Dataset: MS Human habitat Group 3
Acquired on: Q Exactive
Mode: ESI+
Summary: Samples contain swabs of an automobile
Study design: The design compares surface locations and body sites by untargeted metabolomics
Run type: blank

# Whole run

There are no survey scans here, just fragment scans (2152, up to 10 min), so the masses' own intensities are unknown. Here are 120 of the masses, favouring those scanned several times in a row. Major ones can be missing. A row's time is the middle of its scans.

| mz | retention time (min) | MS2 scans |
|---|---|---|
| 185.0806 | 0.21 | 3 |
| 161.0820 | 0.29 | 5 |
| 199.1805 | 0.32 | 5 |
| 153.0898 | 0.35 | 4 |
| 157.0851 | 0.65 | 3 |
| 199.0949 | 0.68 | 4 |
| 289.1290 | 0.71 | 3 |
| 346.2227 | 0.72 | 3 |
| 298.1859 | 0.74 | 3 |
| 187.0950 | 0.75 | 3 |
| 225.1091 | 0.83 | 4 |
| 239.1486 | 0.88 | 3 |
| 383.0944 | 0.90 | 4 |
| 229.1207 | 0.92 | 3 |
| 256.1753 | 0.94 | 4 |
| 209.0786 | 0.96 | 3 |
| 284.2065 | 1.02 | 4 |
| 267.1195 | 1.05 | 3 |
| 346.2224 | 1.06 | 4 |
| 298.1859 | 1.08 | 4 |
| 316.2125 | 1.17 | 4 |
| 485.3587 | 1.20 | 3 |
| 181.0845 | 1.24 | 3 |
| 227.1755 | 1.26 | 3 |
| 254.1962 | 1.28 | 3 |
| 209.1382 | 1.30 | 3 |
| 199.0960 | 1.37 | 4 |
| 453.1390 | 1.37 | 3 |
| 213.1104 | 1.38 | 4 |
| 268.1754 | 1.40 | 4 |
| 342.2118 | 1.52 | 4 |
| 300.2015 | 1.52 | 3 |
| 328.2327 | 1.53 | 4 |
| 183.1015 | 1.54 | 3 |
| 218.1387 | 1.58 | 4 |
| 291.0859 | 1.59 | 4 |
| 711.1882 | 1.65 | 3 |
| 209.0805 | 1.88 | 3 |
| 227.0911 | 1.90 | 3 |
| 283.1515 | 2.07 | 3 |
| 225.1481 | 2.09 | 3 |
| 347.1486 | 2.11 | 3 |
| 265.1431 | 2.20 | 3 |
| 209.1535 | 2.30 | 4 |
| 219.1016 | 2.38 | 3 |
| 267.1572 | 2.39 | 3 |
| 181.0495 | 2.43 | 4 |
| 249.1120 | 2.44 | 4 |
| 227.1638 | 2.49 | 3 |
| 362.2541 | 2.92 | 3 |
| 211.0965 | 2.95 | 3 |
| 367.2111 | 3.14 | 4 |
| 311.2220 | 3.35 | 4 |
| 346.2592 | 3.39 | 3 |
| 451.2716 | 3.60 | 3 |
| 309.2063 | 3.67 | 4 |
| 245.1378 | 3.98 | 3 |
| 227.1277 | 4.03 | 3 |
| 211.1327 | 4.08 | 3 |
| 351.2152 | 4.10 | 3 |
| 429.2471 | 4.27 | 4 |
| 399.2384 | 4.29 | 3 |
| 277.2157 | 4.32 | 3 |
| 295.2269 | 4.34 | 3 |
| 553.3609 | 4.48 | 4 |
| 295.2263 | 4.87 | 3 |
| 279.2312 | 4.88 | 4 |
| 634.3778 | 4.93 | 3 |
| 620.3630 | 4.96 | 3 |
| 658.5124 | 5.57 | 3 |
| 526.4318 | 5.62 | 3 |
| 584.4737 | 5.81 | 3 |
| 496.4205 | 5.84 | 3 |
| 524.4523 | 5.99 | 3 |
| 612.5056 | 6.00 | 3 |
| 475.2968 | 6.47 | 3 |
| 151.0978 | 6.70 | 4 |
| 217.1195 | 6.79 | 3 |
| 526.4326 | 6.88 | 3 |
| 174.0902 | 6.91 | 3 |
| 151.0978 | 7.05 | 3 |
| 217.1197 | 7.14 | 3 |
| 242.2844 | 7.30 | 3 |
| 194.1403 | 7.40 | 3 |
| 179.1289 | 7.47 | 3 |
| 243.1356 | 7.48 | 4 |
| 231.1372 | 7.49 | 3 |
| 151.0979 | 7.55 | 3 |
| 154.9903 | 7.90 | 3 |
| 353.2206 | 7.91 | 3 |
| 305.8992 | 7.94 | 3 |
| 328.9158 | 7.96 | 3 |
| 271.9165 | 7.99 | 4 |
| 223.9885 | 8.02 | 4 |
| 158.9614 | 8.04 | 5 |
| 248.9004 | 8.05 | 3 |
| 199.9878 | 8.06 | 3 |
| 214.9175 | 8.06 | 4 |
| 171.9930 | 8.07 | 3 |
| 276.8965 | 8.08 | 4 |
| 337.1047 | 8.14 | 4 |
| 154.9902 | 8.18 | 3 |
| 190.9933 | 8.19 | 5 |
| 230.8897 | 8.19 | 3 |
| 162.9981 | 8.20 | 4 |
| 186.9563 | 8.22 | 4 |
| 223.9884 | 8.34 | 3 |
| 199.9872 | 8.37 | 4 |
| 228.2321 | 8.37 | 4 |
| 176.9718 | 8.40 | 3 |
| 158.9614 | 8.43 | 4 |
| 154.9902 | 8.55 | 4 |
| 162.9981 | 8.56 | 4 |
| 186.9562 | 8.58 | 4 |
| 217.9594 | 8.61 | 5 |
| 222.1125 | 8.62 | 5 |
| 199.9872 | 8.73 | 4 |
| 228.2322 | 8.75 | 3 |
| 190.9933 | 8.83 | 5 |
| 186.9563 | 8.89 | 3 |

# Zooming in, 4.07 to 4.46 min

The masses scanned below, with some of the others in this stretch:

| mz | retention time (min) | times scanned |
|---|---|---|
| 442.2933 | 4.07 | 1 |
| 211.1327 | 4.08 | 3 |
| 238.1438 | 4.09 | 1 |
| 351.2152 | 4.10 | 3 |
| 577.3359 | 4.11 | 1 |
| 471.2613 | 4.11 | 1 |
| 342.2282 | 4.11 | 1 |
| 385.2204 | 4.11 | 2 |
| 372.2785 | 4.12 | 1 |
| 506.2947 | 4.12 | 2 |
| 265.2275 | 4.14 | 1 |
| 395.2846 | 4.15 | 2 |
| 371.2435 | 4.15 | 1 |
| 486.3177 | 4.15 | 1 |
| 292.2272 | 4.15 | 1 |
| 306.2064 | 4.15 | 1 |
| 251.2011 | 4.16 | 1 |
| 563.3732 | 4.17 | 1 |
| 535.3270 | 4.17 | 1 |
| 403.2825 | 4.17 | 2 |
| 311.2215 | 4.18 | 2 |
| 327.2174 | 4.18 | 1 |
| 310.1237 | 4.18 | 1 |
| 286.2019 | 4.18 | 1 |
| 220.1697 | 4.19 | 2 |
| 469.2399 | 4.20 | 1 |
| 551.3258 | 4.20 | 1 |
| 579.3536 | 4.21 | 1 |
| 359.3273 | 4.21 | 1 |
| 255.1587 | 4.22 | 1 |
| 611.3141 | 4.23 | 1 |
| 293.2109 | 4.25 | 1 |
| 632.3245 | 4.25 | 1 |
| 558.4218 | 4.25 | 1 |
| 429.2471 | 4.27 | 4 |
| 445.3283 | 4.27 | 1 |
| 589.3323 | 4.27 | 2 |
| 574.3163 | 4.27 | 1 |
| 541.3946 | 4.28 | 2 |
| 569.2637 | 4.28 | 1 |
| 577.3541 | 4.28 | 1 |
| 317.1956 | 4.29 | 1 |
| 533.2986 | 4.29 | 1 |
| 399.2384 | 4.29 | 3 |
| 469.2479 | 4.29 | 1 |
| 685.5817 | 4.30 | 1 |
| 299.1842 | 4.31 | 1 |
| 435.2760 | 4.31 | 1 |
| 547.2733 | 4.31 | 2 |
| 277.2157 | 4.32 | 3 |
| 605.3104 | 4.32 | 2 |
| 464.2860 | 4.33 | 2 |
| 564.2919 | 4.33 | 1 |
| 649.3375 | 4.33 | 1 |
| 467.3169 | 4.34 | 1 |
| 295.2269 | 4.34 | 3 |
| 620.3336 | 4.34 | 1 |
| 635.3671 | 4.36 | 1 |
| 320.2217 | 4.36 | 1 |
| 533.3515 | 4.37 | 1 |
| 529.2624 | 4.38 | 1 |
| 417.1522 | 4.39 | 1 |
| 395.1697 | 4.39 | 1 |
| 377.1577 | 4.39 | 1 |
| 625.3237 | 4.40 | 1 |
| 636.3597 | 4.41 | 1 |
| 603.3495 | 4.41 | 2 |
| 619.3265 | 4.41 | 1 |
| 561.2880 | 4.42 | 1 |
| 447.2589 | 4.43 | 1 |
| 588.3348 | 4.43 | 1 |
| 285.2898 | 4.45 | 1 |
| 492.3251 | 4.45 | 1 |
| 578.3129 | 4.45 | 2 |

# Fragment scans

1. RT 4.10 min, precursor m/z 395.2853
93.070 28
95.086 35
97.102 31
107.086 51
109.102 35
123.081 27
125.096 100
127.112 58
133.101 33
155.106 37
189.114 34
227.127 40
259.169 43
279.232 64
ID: By mass alone: 127.112 C8H15O+, 125.096 C8H13O+, 123.081 C8H11O+, 109.102 C8H13+, 107.086 C8H11+, 97.102 C7H13+, 95.086 C7H11+, 93.070 C7H9+. No formula scored well. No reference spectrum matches.

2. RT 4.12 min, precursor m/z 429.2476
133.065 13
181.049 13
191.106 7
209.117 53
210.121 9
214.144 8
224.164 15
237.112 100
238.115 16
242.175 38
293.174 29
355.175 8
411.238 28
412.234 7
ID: C22H37O8+; most likely C22H36O8 as [M+H]+. No structure assigned. Confidence 0.87.
Peaks: 411.238 = C22H35O7+; 355.175 = C18H27O7+; 293.174 = C17H25O4+; 237.112 = C13H17O4+; 209.117 = C12H17O3+; 191.106 = C12H15O2+; 181.049 = C9H9O4+; 133.065 = C9H9O+

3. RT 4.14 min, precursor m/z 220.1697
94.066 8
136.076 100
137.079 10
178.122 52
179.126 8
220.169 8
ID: [M+H]+ of C14H21NO, probably N-[2,6-di(propan-2-yl)phenyl]acetamide, CC(=O)Nc1c(C(C)C)cccc1C(C)C. Confidence 0.77.
Candidates for C14H21NO [M+H]+, with the chance of each: N-[2,6-di(propan-2-yl)phenyl]acetamide, CC(=O)Nc1c(C(C)C)cccc1C(C)C: 0.77; other: 0.23
Peaks: 220.169 = precursor; 178.122 = C11H16NO+; 136.076 = C8H10NO+; 94.066 = C6H8N+

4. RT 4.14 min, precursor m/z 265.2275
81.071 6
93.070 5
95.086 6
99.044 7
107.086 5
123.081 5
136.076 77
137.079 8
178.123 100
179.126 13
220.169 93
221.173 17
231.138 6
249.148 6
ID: Precursor loses C2H7N to 220.169. Tentative formulas, best first: C16H29N2O+ 0.57. Top candidate: [M+H]+ of C16H28N2O. Assuming C16H29N2O+: fragments: 220.169 C14H22NO+, 178.123 C11H16NO+, 136.076 C8H10NO+, 123.081 C8H11O+, 107.086 C8H11+, 95.086 C7H11+, 93.070 C7H9+, 81.071 C6H9+. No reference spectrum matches.

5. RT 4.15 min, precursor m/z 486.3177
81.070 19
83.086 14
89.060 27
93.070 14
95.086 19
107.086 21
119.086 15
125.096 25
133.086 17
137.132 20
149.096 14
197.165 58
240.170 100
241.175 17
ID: Tentative composition C24H44N3O7+. This spectrum alone may not be enough to confirm it. Confidence 0.59.
Peaks: 240.170 = C12H22N3O2+; 197.165 = C11H21N2O+; 149.096 = C10H13O+; 137.132 = C10H17+; 125.096 = C8H13O+; 119.086 = C9H11+; 107.086 = C8H11+; 95.086 = C7H11+; 93.070 = C7H9+; 83.086 = C6H11+; 81.070 = C6H9+

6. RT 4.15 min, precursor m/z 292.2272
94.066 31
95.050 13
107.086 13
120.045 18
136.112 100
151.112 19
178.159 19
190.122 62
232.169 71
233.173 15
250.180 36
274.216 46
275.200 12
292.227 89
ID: C18H30NO2+; most likely C18H29NO2 as [M+H]+. No structure assigned. Confidence 0.95.
Candidates for C18H29NO2 [M+H]+, with the chance of each: CC(C)c1cccc(C(C)C)c1NC(=O)CCCCCO (in silico): 0.13; CC(C)c1ccc(NC(=O)CCCCCCCCO)cc1 (in silico): 0.04; other: 0.83
Peaks: 292.227 = precursor; 275.200 = C18H27O2+; 274.216 = C18H28NO+; 250.180 = C15H24NO2+; 232.169 = C15H22NO+; 190.122 = C12H16NO+; 178.159 = C12H20N+; 151.112 = C10H15O+; 136.112 = C9H14N+; 120.045 = C7H6NO+; 107.086 = C8H11+; 95.050 = C6H7O+; 94.066 = C6H8N+

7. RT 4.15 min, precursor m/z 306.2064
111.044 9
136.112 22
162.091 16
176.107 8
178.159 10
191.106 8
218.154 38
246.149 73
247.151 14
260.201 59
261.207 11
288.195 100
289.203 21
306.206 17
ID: C18H28NO3+; most likely C18H27NO3 as [M+H]+. No structure assigned. Confidence 0.96.
Candidates for C18H27NO3 [M+H]+, with the chance of each: 6-[2,6-di(propan-2-yl)anilino]-6-oxohexanoic acid, CC(C)c1cccc(C(C)C)c1NC(=O)CCCCC(=O)O: 0.44; 6-[2,4-di(propan-2-yl)anilino]-6-oxohexanoic acid, CC(C)c1ccc(NC(=O)CCCCC(=O)O)c(C(C)C)c1: 0.06; other: 0.50
Peaks: 306.206 = precursor; 288.195 = C18H26NO2+; 260.201 = C17H26NO+; 246.149 = C15H20NO2+; 218.154 = C14H20NO+; 191.106 = C12H15O2+; 178.159 = C12H20N+; 176.107 = C11H14NO+; 162.091 = C10H12NO+; 136.112 = C9H14N+; 111.044 = C6H7O2+

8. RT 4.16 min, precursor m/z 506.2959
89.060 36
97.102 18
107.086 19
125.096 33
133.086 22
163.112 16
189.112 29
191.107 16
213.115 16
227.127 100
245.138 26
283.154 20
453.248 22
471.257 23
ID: C24H44NO10+; most likely C24H40O10 as [M+NH4]+. No structure assigned. Confidence 0.85.
Peaks: 453.248 = C24H37O8+; 283.154 = C15H23O5+; 245.138 = C12H21O5+; 227.127 = C12H19O4+; 213.115 = C14H15NO+•; 191.107 = C12H15O2+; 189.112 = C9H17O4+; 163.112 = C11H15O+; 125.096 = C8H13O+; 107.086 = C8H11+; 97.102 = C7H13+; 89.060 = C4H9O2+

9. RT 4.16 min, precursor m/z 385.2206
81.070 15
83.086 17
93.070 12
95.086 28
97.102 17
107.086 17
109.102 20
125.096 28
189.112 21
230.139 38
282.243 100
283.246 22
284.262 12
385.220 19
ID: Tentative composition C20H33O7+. This ion alone may not settle the call. Confidence 0.68.
Peaks: 385.220 = precursor; 189.112 = C9H17O4+; 125.096 = C8H13O+; 109.102 = C8H13+; 107.086 = C8H11+; 97.102 = C7H13+; 95.086 = C7H11+; 93.070 = C7H9+; 83.086 = C6H11+; 81.070 = C6H9+

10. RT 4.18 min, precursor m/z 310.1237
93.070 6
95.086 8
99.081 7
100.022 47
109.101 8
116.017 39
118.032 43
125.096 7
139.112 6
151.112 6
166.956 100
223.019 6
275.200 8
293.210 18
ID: By mass alone: 125.096 C8H13O+, 109.101 C8H13+, 99.081 C6H11O+, 95.086 C7H11+, 93.070 C7H9+. No formula scored well. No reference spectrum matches.

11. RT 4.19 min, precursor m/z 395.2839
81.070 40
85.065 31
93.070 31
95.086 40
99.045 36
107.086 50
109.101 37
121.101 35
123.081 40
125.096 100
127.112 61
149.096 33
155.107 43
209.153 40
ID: By mass alone: 155.107 C9H15O2+, 149.096 C10H13O+, 127.112 C8H15O+, 125.096 C8H13O+, 123.081 C8H11O+, 121.101 C9H13+, 109.101 C8H13+, 107.086 C8H11+, 99.045 C5H7O2+, 95.086 C7H11+, 93.070 C7H9+, 85.065 C5H9O+, 81.070 C6H9+. No formula scored well. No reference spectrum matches.

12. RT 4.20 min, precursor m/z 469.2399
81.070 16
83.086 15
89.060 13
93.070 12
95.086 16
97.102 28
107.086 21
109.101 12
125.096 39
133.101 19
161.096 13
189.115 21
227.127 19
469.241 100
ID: Tentative composition C22H38NaO9+.
Peaks: 469.241 = precursor; 161.096 = C11H13O+; 125.096 = C8H13O+; 109.101 = C8H13+; 107.086 = C8H11+; 97.102 = C7H13+; 95.086 = C7H11+; 93.070 = C7H9+; 89.060 = C4H9O2+; 83.086 = C6H11+; 81.070 = C6H9+

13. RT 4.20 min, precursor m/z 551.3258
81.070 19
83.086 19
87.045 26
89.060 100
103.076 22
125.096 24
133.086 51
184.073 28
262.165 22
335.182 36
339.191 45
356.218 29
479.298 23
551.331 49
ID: By mass alone: 125.096 C8H13O+, 103.076 C5H11O2+, 89.060 C4H9O2+, 87.045 C4H7O2+, 83.086 C6H11+, 81.070 C6H9+. Often a marker: 89.060 (polyethylene glycol unit); isomers are possible. No formula scored well. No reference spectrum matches.

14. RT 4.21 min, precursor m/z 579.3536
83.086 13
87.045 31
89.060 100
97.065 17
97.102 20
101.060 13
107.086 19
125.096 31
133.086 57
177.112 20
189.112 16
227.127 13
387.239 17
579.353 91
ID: Tentative formulas, best first: C32H51O9+ 0.55. Assuming C32H51O9+: fragments: 387.239 C20H35O7+, 227.127 C12H19O4+, 189.112 C9H17O4+, 125.096 C8H13O+, 107.086 C8H11+, 101.060 C5H9O2+, 97.102 C7H13+, 97.065 C6H9O+, 87.045 C4H7O2+, 83.086 C6H11+. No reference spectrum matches.

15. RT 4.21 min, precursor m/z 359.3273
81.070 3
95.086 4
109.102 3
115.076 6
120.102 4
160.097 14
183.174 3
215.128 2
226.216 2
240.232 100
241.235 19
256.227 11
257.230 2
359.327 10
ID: [M]+ of C20H43N2O3; probably CCCCCCCCCCCC(=O)NCCC[N+](C)(C)CC(O)CO or a near isomer. Confidence 0.73. Likely class: Fatty Acyls.
Peaks: 359.327 = precursor; 256.227 = C15H30NO2+; 240.232 = C15H30NO+; 160.097 = C7H14NO3+; 115.076 = C6H11O2+

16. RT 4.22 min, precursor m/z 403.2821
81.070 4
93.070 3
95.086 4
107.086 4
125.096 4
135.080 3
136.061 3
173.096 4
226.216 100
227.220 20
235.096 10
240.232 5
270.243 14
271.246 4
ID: Tentative composition C20H39N2O6+. Confidence 0.67.
Candidates for C20H38N2O6 [M+H]+, with the chance of each: CCCCCCCCCCCC(=O)N(CCO)CCN(CC(=O)O)CC(=O)O: 0.28; CCCCCCCCCCCC(=O)NCCN(CCOCC(=O)O)CC(=O)O: 0.10; other: 0.62
Peaks: 270.243 = C16H32NO2+; 240.232 = C15H30NO+; 226.216 = C14H28NO+; 173.096 = C12H13O+; 125.096 = C8H13O+; 95.086 = C7H11+; 81.070 = C6H9+

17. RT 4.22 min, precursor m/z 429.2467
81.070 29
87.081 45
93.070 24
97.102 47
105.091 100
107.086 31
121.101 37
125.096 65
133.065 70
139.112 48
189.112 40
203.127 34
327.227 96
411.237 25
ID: Precursor loses H2O to 411.237. By mass alone: 125.096 C8H13O+, 121.101 C9H13+, 107.086 C8H11+, 105.091 C5H13O2+, 97.102 C7H13+, 93.070 C7H9+, 87.081 C5H11O+, 81.070 C6H9+. No formula scored well. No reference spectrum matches.

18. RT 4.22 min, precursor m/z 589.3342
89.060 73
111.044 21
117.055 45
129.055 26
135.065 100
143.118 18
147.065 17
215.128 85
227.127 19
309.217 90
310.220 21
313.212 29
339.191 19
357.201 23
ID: By mass alone: 129.055 C6H9O3+, 117.055 C5H9O3+, 111.044 C6H7O2+, 89.060 C4H9O2+. Often a marker: 89.060 (polyethylene glycol unit); isomers are possible. No formula scored well. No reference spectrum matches.

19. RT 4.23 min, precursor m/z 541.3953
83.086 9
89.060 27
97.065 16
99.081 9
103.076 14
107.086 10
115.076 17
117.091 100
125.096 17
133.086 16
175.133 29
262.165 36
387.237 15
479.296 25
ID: [M+H]+ of C27H56O10; a weak lead is PPG (9), CC(O)COC(C)COC(C)COC(C)COC(C)COC(C)COC(C)COC(C)COC(C)CO or something close to it. Confidence 0.65.
Candidates for C27H56O10 [M+H]+, with the chance of each: PPG (9), CC(O)COC(C)COC(C)COC(C)COC(C)COC(C)COC(C)COC(C)COC(C)CO: 0.32; other: 0.68
Peaks: 175.133 = C9H19O3+; 125.096 = C8H13O+; 117.091 = C6H13O2+; 115.076 = C6H11O2+; 107.086 = C8H11+; 103.076 = C5H11O2+; 99.081 = C6H11O+; 97.065 = C6H9O+; 89.060 = C4H9O2+; 83.086 = C6H11+

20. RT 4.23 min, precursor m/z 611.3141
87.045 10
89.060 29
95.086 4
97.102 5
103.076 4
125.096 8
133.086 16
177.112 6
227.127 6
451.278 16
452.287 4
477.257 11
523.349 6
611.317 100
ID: By mass alone: 125.096 C8H13O+, 103.076 C5H11O2+, 97.102 C7H13+, 95.086 C7H11+, 89.060 C4H9O2+, 87.045 C4H7O2+. Often a marker: 89.060 (polyethylene glycol unit); isomers are possible. No formula scored well. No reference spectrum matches.

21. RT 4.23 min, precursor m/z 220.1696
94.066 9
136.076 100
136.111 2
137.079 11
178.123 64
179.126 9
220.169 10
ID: [M+H]+ of C14H21NO, probably N-[2,6-di(propan-2-yl)phenyl]acetamide, CC(=O)Nc1c(C(C)C)cccc1C(C)C. Confidence 0.77.
Candidates for C14H21NO [M+H]+, with the chance of each: N-[2,6-di(propan-2-yl)phenyl]acetamide, CC(=O)Nc1c(C(C)C)cccc1C(C)C: 0.77; other: 0.23
Peaks: 220.169 = precursor; 178.123 = C11H16NO+; 136.076 = C8H10NO+; 94.066 = C6H8N+

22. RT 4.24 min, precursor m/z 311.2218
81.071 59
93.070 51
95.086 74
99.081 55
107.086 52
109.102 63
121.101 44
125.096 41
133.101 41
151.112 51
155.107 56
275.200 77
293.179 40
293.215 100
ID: Ion formula C18H31O4+; adduct and structure open. Confidence 1.00.
Peaks: 275.200 = C18H27O2+; 155.107 = C9H15O2+; 151.112 = C10H15O+; 125.096 = C8H13O+; 121.101 = C9H13+; 109.102 = C8H13+; 107.086 = C8H11+; 99.081 = C6H11O+; 95.086 = C7H11+; 93.070 = C7H9+; 81.071 = C6H9+

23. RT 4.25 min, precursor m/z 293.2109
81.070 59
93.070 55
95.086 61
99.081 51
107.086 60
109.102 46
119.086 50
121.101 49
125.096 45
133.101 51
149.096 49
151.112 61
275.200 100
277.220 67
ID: By mass alone: 151.112 C10H15O+, 149.096 C10H13O+, 125.096 C8H13O+, 121.101 C9H13+, 119.086 C9H11+, 109.102 C8H13+, 107.086 C8H11+, 99.081 C6H11O+, 95.086 C7H11+, 93.070 C7H9+, 81.070 C6H9+. No formula scored well. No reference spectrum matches.

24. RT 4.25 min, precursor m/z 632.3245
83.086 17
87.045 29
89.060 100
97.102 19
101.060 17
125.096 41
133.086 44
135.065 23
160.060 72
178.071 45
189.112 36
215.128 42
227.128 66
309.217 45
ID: By mass alone: 125.096 C8H13O+, 101.060 C5H9O2+, 97.102 C7H13+, 89.060 C4H9O2+, 87.045 C4H7O2+, 83.086 C6H11+. Often a marker: 89.060 (polyethylene glycol unit); isomers are possible. No formula scored well. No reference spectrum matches.

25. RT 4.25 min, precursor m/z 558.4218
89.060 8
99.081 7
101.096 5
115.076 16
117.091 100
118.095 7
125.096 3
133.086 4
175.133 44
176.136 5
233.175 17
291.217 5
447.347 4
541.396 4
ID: Comes out with scan 19, and together they fit one molecule, C27H56O10, as [M+H]+ there and [M+NH4]+ here. Tentatively PPG (9), CC(O)COC(C)COC(C)COC(C)COC(C)COC(C)COC(C)COC(C)COC(C)CO (C27H56O10, [M+NH4]+). Confidence 0.65. Likely class: Organooxygen compounds.
Candidates for C27H56O10 [M+NH4]+, with the chance of each: PPG (9), CC(O)COC(C)COC(C)COC(C)COC(C)COC(C)COC(C)COC(C)COC(C)CO: 0.65; other: 0.35
Peaks: 291.217 = C15H31O5+; 233.175 = C12H25O4+; 175.133 = C9H19O3+; 117.091 = C6H13O2+; 115.076 = C6H11O2+; 101.096 = C6H13O+; 99.081 = C6H11O+; 89.060 = C4H9O2+

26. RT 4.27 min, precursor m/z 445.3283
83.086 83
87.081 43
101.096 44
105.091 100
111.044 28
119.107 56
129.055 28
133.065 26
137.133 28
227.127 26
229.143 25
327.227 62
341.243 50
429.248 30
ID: By mass alone: 137.133 C10H17+, 129.055 C6H9O3+, 119.107 C6H15O2+, 111.044 C6H7O2+, 105.091 C5H13O2+, 101.096 C6H13O+, 87.081 C5H11O+, 83.086 C6H11+. Tentative formulas, best first: C23H45N2O6+ 0.11. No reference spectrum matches.

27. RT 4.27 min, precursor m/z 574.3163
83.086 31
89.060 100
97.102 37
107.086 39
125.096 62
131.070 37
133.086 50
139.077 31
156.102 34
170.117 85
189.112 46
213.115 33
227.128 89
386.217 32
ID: By mass alone: 131.070 C6H11O3+, 125.096 C8H13O+, 107.086 C8H11+, 97.102 C7H13+, 89.060 C4H9O2+, 83.086 C6H11+. Often a marker: 89.060 (polyethylene glycol unit); isomers are possible. No formula scored well. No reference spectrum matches.

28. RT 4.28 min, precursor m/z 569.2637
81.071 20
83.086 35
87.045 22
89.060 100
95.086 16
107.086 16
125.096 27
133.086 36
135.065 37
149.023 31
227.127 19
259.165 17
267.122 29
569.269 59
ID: By mass alone: 125.096 C8H13O+, 107.086 C8H11+, 95.086 C7H11+, 89.060 C4H9O2+, 87.045 C4H7O2+, 83.086 C6H11+, 81.071 C6H9+. Often a marker: 89.060 (polyethylene glycol unit); isomers are possible. No formula scored well. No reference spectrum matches.

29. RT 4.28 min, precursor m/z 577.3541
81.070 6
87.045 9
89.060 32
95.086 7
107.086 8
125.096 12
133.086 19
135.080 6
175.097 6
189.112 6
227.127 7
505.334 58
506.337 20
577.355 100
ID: Tentative composition C40H46N2Na+. This ion alone may not settle the call. Some main peaks are unassigned, so the spectrum may be mixed.

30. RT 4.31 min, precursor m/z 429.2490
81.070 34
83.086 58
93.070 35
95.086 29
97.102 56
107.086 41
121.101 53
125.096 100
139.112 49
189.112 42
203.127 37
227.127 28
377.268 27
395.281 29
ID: Tentative formulas, best first: C22H37O8+ 0.70; C23H33N4O4+ 0.30. Assuming C22H37O8+: peaks explained: 227.127 C12H19O4+, 203.127 C10H19O4+, 189.112 C9H17O4+, 139.112 C9H15O+, 125.096 C8H13O+, 121.101 C9H13+, 107.086 C8H11+, 97.102 C7H13+, 95.086 C7H11+, 93.070 C7H9+, 83.086 C6H11+, 81.070 C6H9+. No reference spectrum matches.

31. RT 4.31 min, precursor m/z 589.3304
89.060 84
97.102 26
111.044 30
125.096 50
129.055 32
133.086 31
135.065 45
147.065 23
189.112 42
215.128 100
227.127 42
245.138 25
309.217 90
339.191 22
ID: By mass alone: 129.055 C6H9O3+, 125.096 C8H13O+, 111.044 C6H7O2+, 97.102 C7H13+, 89.060 C4H9O2+. Often a marker: 89.060 (polyethylene glycol unit); isomers are possible. No formula scored well. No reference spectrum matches.

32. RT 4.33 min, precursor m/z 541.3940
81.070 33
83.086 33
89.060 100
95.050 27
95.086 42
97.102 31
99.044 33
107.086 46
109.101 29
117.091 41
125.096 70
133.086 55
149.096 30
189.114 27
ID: Tentatively PPG (9), CC(O)COC(C)COC(C)COC(C)COC(C)COC(C)COC(C)COC(C)COC(C)CO (C27H56O10, [M+H]+). This scan alone may not settle the call. Confidence 0.60.
Candidates for C27H56O10 [M+H]+, with the chance of each: PPG (9), CC(O)COC(C)COC(C)COC(C)COC(C)COC(C)COC(C)COC(C)COC(C)CO: 0.60; other: 0.40
Peaks: 149.096 = C10H13O+; 125.096 = C8H13O+; 117.091 = C6H13O2+; 109.101 = C8H13+; 107.086 = C8H11+; 99.044 = C5H7O2+; 97.102 = C7H13+; 95.086 = C7H11+; 95.050 = C6H7O+; 89.060 = C4H9O2+; 83.086 = C6H11+; 81.070 = C6H9+

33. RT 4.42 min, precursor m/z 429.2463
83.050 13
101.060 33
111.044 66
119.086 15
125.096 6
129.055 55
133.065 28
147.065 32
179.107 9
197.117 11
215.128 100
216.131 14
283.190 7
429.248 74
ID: Ion formula C22H37O8+; adduct and structure open. Confidence 0.99.
Peaks: 429.248 = precursor; 283.190 = C16H27O4+; 215.128 = C11H19O4+; 197.117 = C11H17O3+; 179.107 = C11H15O2+; 147.065 = C6H11O4+; 133.065 = C9H9O+; 129.055 = C6H9O3+; 125.096 = C8H13O+; 119.086 = C9H11+; 111.044 = C6H7O2+; 101.060 = C5H9O2+; 83.050 = C5H7O+

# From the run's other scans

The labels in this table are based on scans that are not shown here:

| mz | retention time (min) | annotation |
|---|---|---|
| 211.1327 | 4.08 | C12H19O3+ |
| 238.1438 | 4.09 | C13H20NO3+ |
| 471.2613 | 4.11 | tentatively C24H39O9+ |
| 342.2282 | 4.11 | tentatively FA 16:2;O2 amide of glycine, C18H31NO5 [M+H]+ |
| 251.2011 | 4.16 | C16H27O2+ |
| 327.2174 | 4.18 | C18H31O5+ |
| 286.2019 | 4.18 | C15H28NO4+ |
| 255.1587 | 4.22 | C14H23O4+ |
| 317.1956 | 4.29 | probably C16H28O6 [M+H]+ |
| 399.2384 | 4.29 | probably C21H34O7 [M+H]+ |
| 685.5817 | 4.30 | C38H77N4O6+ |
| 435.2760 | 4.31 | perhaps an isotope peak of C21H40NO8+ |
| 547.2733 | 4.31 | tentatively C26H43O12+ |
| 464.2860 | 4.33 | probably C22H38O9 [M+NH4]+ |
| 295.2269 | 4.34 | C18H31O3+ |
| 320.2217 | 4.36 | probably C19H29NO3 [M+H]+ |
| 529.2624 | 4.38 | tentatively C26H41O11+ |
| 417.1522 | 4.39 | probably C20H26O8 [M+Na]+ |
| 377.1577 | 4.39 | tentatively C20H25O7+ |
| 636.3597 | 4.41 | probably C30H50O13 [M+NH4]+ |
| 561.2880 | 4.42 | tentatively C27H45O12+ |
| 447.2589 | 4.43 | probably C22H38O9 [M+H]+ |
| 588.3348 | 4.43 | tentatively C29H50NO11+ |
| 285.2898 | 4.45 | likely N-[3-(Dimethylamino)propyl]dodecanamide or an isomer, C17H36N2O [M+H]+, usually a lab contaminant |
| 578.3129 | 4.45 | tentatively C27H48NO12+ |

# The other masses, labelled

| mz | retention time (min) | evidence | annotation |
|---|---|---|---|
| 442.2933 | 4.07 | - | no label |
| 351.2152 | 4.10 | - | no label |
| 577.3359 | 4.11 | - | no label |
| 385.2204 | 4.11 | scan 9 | tentatively C20H33O7+ |
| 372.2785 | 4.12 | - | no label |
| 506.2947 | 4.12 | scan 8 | probably C24H40O10 [M+NH4]+ |
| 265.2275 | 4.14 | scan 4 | no label |
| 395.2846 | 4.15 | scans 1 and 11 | no label |
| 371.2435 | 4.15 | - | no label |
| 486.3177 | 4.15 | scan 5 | tentatively C24H44N3O7+ |
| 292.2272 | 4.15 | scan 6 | probably C18H29NO2 [M+H]+ |
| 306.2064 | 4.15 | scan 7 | probably C18H27NO3 [M+H]+ |
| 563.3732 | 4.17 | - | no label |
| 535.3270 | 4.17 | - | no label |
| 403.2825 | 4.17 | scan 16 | tentatively C20H39N2O6+ |
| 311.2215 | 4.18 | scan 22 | C18H31O4+ |
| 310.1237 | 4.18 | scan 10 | no label |
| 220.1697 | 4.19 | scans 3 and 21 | likely N-[2,6-di(propan-2-yl)phenyl]acetamide, C14H21NO [M+H]+ |
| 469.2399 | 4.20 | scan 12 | tentatively C22H38NaO9+ |
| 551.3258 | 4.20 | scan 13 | no label |
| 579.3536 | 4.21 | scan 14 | no label |
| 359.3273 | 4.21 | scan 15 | likely CCCCCCCCCCCC(=O)NCCC[N+](C)(C)CC(O)CO or an isomer, C20H43N2O3 [M]+, usually a lab contaminant |
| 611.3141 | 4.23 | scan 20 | no label |
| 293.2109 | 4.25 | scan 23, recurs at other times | no label (perhaps background, or a peak's tail) |
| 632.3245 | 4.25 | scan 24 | no label |
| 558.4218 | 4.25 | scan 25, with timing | probably [M+NH4]+ of the molecule that gives 541.3946 (tentatively PPG (9) or an isomer), usually a lab contaminant |
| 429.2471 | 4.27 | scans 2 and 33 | probably C22H36O8 [M+H]+ |
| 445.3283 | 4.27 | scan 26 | no label |
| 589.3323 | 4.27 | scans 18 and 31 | no label |
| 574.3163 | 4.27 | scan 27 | no label |
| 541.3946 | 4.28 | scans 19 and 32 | tentatively PPG (9) or an isomer, C27H56O10 [M+H]+, usually a lab contaminant |
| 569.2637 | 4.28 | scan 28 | no label |
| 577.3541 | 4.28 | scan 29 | tentatively C40H46N2Na+ (the spectrum may be mixed) |
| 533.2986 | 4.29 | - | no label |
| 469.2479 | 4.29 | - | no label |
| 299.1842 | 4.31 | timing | probably [M+H-H2O]+ of the molecule that gives 317.1956 (C16H28O6) |
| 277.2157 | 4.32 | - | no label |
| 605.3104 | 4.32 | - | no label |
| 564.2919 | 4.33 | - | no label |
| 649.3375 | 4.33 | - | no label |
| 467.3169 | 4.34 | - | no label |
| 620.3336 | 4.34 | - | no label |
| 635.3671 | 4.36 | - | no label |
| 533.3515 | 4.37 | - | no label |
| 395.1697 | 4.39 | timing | probably [M+H]+ of the molecule that gives 417.1522 (C20H26O8) |
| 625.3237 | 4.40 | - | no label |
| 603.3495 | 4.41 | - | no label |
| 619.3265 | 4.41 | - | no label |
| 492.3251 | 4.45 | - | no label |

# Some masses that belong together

- At 4.28 min, 2 masses probably come from one molecule, tentatively PPG (9) or an isomer (C27H56O10), usually a lab contaminant: 541.3946 [M+H]+ and 558.4218 [M+NH4]+.
- At 4.29 min, 2 masses probably come from one molecule, C16H28O6: 317.1956 [M+H]+ and 299.1842 [M+H-H2O]+.
- At 4.39 min, 2 masses probably come from one molecule, C20H26O8: 417.1522 [M+Na]+ and 395.1697 [M+H]+.